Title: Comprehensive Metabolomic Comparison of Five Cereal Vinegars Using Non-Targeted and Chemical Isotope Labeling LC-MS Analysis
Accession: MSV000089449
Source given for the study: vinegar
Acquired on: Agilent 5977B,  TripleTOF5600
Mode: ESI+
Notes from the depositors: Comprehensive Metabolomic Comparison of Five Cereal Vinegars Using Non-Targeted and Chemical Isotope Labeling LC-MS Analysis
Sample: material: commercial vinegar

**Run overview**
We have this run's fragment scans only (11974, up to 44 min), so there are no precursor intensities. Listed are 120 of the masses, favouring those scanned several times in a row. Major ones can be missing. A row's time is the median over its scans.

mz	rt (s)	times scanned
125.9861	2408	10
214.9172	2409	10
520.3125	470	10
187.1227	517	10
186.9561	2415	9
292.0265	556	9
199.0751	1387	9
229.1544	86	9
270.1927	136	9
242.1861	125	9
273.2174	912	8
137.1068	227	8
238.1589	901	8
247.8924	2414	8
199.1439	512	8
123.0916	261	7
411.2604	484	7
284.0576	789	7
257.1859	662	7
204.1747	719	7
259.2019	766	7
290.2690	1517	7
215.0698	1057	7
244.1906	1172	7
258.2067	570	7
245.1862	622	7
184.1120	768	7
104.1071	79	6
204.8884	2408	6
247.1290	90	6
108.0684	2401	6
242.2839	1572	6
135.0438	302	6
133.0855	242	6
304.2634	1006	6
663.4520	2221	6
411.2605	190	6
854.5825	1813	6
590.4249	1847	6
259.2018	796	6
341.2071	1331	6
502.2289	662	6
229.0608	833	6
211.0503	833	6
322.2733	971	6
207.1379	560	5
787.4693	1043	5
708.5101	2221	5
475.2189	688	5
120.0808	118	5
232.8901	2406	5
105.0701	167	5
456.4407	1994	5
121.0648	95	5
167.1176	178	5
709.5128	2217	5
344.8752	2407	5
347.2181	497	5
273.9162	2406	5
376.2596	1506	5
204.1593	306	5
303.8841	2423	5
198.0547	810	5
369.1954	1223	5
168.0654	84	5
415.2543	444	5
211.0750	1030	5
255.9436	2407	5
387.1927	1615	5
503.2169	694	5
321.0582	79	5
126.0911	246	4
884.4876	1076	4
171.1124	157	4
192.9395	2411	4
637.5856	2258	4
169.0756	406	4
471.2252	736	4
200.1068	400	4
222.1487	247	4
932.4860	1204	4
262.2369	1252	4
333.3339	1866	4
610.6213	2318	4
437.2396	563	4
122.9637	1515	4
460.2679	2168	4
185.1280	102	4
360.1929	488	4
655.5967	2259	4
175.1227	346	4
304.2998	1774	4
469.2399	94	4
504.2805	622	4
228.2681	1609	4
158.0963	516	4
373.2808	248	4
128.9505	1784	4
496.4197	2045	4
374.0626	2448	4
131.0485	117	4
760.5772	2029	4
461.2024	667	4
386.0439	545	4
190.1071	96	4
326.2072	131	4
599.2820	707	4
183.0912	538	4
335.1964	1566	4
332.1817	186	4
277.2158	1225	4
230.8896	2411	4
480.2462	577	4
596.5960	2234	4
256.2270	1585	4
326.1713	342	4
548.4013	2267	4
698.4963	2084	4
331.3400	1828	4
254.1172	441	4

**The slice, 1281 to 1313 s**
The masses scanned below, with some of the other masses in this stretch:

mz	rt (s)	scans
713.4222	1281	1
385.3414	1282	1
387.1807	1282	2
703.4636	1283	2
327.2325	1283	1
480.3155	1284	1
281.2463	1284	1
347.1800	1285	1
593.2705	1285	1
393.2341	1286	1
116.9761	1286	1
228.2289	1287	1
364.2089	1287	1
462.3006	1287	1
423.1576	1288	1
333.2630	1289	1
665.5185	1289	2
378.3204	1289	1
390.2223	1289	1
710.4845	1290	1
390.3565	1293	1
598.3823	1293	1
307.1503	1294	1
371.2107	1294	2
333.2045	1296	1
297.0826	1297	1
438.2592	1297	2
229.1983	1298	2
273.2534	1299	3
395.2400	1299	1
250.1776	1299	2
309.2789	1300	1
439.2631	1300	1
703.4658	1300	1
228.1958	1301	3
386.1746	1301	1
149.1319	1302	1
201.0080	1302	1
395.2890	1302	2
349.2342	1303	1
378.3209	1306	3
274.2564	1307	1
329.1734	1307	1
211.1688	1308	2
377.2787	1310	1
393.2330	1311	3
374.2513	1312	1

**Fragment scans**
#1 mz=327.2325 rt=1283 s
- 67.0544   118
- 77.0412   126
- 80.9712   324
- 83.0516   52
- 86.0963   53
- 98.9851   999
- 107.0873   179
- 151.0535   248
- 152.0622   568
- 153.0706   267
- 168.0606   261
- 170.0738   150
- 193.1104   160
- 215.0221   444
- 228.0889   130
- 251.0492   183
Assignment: Low-mass fragments fit 86.0963 C5H12N+, 67.0544 C5H7+. No formula scored well. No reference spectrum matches.

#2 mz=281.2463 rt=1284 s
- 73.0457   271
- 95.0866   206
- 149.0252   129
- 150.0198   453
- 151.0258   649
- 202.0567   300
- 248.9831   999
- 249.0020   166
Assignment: Best ion formula, uncertain: C18H33O2+. The call may need more than this one scan. Much of the strong signal is not assigned to this ion.

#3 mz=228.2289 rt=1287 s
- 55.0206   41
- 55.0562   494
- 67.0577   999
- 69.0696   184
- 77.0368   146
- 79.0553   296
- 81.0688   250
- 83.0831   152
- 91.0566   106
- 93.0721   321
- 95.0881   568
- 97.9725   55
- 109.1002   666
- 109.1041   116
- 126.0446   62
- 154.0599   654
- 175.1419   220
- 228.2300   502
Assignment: No formula scored well. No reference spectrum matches.

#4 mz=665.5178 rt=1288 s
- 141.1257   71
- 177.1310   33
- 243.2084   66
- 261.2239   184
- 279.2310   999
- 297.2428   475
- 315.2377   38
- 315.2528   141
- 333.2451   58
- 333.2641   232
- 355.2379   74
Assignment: Composition C36H73O10+; not identified further. Likely class: Fatty Acyls.
Annotated peaks: m/z 279.2310 C18H31O2+; m/z 297.2428 C18H33O3+; m/z 315.2528 C18H35O4+; m/z 333.2451 C21H33O3+; m/z 333.2641 C18H37O5+

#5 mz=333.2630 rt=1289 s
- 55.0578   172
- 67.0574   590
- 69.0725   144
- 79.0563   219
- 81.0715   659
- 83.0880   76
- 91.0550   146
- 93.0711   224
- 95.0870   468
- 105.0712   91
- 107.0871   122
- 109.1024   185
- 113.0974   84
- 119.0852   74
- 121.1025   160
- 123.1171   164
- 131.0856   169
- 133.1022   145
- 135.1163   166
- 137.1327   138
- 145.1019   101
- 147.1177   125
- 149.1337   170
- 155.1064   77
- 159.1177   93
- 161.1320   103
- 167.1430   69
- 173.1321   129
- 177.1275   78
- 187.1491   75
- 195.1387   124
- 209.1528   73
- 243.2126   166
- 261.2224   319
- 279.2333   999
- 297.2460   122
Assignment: Composition C18H37O5+; not identified further. Likely class: Fatty Acyls.
Annotated peaks: m/z 91.0550 C7H7+; m/z 93.0711 C7H9+; m/z 105.0712 C8H9+; m/z 109.1024 C8H13+; m/z 113.0974 C7H13O+; m/z 119.0852 C9H11+; m/z 121.1025 C9H13+; m/z 123.1171 C9H15+; m/z 131.0856 C10H11+; m/z 133.1022 C10H13+; m/z 135.1163 C10H15+; m/z 137.1327 C10H17+; m/z 145.1019 C11H13+; m/z 147.1177 C11H15+; m/z 149.1337 C11H17+; m/z 155.1064 C9H15O2+; m/z 159.1177 C12H15+; m/z 161.1320 C12H17+; m/z 167.1430 C11H19O+; m/z 173.1321 C13H17+; m/z 177.1275 C12H17O+; m/z 243.2126 C18H27+; m/z 261.2224 C18H29O+; m/z 279.2333 C18H31O2+ (3 H2O lost)

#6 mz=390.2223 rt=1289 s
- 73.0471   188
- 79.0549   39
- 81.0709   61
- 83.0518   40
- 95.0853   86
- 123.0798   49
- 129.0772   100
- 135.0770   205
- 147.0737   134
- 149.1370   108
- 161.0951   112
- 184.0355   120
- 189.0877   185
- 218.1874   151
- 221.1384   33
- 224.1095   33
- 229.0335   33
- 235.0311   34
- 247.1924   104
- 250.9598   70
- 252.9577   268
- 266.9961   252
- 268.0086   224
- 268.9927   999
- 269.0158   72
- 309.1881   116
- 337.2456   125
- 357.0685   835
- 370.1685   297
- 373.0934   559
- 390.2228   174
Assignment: Low-mass fragments fit 95.0853 C7H11+, 81.0709 C6H9+. No formula scored well. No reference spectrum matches.

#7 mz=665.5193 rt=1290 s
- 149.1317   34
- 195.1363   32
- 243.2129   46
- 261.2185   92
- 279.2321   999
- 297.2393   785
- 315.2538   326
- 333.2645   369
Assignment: Composition C36H73O10+; not identified further. Likely class: Fatty Acyls.
Annotated peaks: m/z 279.2321 C18H31O2+; m/z 315.2538 C18H35O4+; m/z 333.2645 C18H37O5+

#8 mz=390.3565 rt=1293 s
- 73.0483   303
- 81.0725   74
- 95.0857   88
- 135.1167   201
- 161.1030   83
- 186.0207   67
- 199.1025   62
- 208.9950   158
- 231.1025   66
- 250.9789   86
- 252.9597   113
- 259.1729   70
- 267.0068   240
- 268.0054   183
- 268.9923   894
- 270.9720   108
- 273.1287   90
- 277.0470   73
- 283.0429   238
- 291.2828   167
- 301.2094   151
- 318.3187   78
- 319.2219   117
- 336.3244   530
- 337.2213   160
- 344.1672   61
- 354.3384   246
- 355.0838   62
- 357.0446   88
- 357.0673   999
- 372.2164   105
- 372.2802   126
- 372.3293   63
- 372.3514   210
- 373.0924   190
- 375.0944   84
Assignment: Losses from the precursor: 2 H2O to 354.3384, 3 H2O to 336.3244. Low-mass fragments fit 135.1167 C10H15+, 95.0857 C7H11+. No formula scored well. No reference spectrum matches.

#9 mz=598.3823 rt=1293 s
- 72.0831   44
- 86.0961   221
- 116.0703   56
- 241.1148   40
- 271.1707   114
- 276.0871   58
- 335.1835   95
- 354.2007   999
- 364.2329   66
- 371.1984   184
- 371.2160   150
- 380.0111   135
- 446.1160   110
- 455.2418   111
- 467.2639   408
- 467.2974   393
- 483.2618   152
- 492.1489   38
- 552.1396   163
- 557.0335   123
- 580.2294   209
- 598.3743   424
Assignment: Low-mass fragments fit 116.0703 C5H10NO2+, 86.0961 C5H12N+. Often a marker: 86.0961 (leucine or isoleucine immonium); isomers are possible. No formula scored well. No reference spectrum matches.

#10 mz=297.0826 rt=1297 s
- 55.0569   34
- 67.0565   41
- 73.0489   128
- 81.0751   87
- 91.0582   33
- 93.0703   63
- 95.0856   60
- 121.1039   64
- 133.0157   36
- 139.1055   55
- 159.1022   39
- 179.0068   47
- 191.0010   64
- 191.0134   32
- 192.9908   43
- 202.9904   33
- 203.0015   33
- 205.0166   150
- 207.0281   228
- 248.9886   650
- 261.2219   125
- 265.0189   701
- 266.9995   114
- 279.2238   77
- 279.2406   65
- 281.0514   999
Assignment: Reads as siloxane background ion.

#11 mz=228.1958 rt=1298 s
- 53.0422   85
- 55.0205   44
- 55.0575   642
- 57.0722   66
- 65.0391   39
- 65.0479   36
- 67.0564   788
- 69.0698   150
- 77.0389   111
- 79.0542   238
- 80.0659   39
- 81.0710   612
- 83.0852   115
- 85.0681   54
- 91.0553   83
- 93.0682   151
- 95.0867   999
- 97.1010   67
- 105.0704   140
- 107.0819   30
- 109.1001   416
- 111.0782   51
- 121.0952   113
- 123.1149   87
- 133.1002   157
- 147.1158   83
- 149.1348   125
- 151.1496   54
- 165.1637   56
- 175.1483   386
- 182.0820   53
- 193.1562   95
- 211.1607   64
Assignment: Best ion formula, uncertain: C13H26NO2+. The call may need more than this one scan.
Annotated peaks: m/z 69.0698 C5H9+ (C8H17NO2 lost); m/z 77.0389 C6H5+; m/z 79.0542 C6H7+; m/z 81.0710 C6H9+ (C7H17NO2 lost); m/z 83.0852 C6H11+ (C7H15NO2 lost); m/z 91.0553 C7H7+; m/z 95.0867 C7H11+ (C6H15NO2 lost); m/z 97.1010 C7H13+ (C6H13NO2 lost); m/z 105.0704 C8H9+; m/z 165.1637 C12H21+ (CH5NO2 lost); m/z 175.1483 C13H19+ (2 H2O + NH3 lost)

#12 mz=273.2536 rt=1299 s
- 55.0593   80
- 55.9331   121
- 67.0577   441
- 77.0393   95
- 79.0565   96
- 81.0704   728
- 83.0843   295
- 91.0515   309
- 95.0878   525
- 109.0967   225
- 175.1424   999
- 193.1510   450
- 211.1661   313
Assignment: No formula scored well. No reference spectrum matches.

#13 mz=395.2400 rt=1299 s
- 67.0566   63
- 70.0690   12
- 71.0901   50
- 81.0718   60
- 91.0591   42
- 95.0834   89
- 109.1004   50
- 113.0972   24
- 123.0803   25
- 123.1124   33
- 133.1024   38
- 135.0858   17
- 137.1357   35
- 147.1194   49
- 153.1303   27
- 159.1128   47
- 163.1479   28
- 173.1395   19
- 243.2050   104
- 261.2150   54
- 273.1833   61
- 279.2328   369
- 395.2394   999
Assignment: Best ion formula, uncertain: C20H36NaO6+.
Annotated peaks: m/z 109.1004 C8H13+; m/z 113.0972 C7H13O+; m/z 123.0803 C8H11O+; m/z 133.1024 C10H13+; m/z 163.1479 C12H19+; m/z 273.1833 C16H26NaO2+ (C4H10O4 lost); m/z 279.2328 C18H31O2+ (C2H5NaO4 lost); m/z 395.2394 C20H36NaO6+ (precursor)

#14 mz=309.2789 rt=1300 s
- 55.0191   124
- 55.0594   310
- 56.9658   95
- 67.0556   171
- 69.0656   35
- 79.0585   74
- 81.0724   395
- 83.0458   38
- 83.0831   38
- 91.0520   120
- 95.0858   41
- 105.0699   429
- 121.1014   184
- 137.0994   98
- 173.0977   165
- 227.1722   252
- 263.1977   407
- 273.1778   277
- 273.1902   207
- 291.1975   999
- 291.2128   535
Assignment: Best ion formula, uncertain: C20H37O2+. Much of the strong signal is not assigned to this ion.

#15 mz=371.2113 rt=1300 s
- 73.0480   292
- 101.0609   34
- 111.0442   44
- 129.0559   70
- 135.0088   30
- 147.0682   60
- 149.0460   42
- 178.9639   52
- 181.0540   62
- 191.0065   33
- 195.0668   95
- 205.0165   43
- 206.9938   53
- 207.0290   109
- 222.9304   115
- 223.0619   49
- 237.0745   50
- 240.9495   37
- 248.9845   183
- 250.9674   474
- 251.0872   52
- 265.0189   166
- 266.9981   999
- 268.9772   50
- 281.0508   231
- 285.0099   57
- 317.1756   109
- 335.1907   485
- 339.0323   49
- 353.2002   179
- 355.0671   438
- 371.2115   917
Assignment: Losses from the precursor: H2O to 353.2002, 2 H2O to 335.1907. No formula scored well. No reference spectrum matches.

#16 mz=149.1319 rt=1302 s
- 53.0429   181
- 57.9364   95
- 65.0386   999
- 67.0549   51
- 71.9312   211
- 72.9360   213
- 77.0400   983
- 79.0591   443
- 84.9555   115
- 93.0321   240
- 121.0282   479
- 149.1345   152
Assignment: Best ion formula, uncertain: C11H17+. The call may need more than this one scan.

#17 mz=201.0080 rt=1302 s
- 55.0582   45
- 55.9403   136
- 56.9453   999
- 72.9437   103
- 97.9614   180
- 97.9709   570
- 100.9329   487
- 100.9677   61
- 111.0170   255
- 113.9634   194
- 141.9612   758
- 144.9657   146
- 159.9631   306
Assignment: Reads as inorganic or metal-containing ion.

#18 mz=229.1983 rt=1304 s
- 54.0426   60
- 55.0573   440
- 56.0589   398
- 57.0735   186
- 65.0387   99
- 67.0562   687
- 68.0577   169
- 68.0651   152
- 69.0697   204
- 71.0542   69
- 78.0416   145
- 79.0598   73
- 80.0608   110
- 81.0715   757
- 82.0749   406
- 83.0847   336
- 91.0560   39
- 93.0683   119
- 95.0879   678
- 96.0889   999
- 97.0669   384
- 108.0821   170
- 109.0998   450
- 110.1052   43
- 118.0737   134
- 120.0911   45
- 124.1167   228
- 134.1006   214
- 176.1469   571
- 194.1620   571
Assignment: Losses from the precursor: H2O + NH3 to 194.1620. Low-mass fragments fit 83.0847 C6H11+, 69.0697 C5H9+. No formula scored well. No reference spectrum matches.

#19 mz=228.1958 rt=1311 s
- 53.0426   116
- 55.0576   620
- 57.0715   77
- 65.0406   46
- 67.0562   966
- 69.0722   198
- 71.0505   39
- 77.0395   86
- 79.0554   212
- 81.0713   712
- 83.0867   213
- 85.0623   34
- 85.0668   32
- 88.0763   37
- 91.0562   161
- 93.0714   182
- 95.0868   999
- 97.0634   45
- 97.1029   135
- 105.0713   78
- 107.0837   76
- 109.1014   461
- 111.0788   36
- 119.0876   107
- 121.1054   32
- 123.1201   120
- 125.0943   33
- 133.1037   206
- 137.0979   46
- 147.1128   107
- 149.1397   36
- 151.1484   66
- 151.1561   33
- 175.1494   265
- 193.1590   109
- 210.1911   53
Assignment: Best ion formula, uncertain: C13H26NO2+. This ion alone may not settle the call.

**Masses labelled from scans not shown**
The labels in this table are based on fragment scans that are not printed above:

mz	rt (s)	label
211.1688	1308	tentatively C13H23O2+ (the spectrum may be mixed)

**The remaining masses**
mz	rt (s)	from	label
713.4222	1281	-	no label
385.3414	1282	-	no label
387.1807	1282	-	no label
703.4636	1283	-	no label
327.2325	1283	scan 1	no label
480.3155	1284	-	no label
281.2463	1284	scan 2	tentatively C18H33O2+ (the spectrum may be mixed)
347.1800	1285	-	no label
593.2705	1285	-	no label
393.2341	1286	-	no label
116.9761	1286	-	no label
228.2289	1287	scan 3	no label
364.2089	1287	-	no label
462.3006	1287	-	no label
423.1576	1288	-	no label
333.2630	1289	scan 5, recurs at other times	C18H37O5+ (perhaps background, or a peak's tail)
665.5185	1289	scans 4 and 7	C36H73O10+
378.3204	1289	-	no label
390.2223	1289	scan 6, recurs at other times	no label (perhaps background, or a peak's tail)
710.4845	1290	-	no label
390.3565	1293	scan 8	no label
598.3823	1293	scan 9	no label
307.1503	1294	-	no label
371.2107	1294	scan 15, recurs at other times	no label (perhaps background, or a peak's tail)
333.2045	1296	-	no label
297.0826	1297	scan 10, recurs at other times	probably a siloxane background ion (perhaps background, or a peak's tail)
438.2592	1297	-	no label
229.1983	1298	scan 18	no label
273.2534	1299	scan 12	no label
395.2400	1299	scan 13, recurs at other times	tentatively C20H36NaO6+ (perhaps background, or a peak's tail)
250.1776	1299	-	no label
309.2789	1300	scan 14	tentatively C20H37O2+ (the spectrum may be mixed)
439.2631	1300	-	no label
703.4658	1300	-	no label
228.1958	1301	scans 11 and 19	tentatively C13H26NO2+
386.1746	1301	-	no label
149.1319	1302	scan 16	tentatively C11H17+
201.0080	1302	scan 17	probably an inorganic or metal-containing ion
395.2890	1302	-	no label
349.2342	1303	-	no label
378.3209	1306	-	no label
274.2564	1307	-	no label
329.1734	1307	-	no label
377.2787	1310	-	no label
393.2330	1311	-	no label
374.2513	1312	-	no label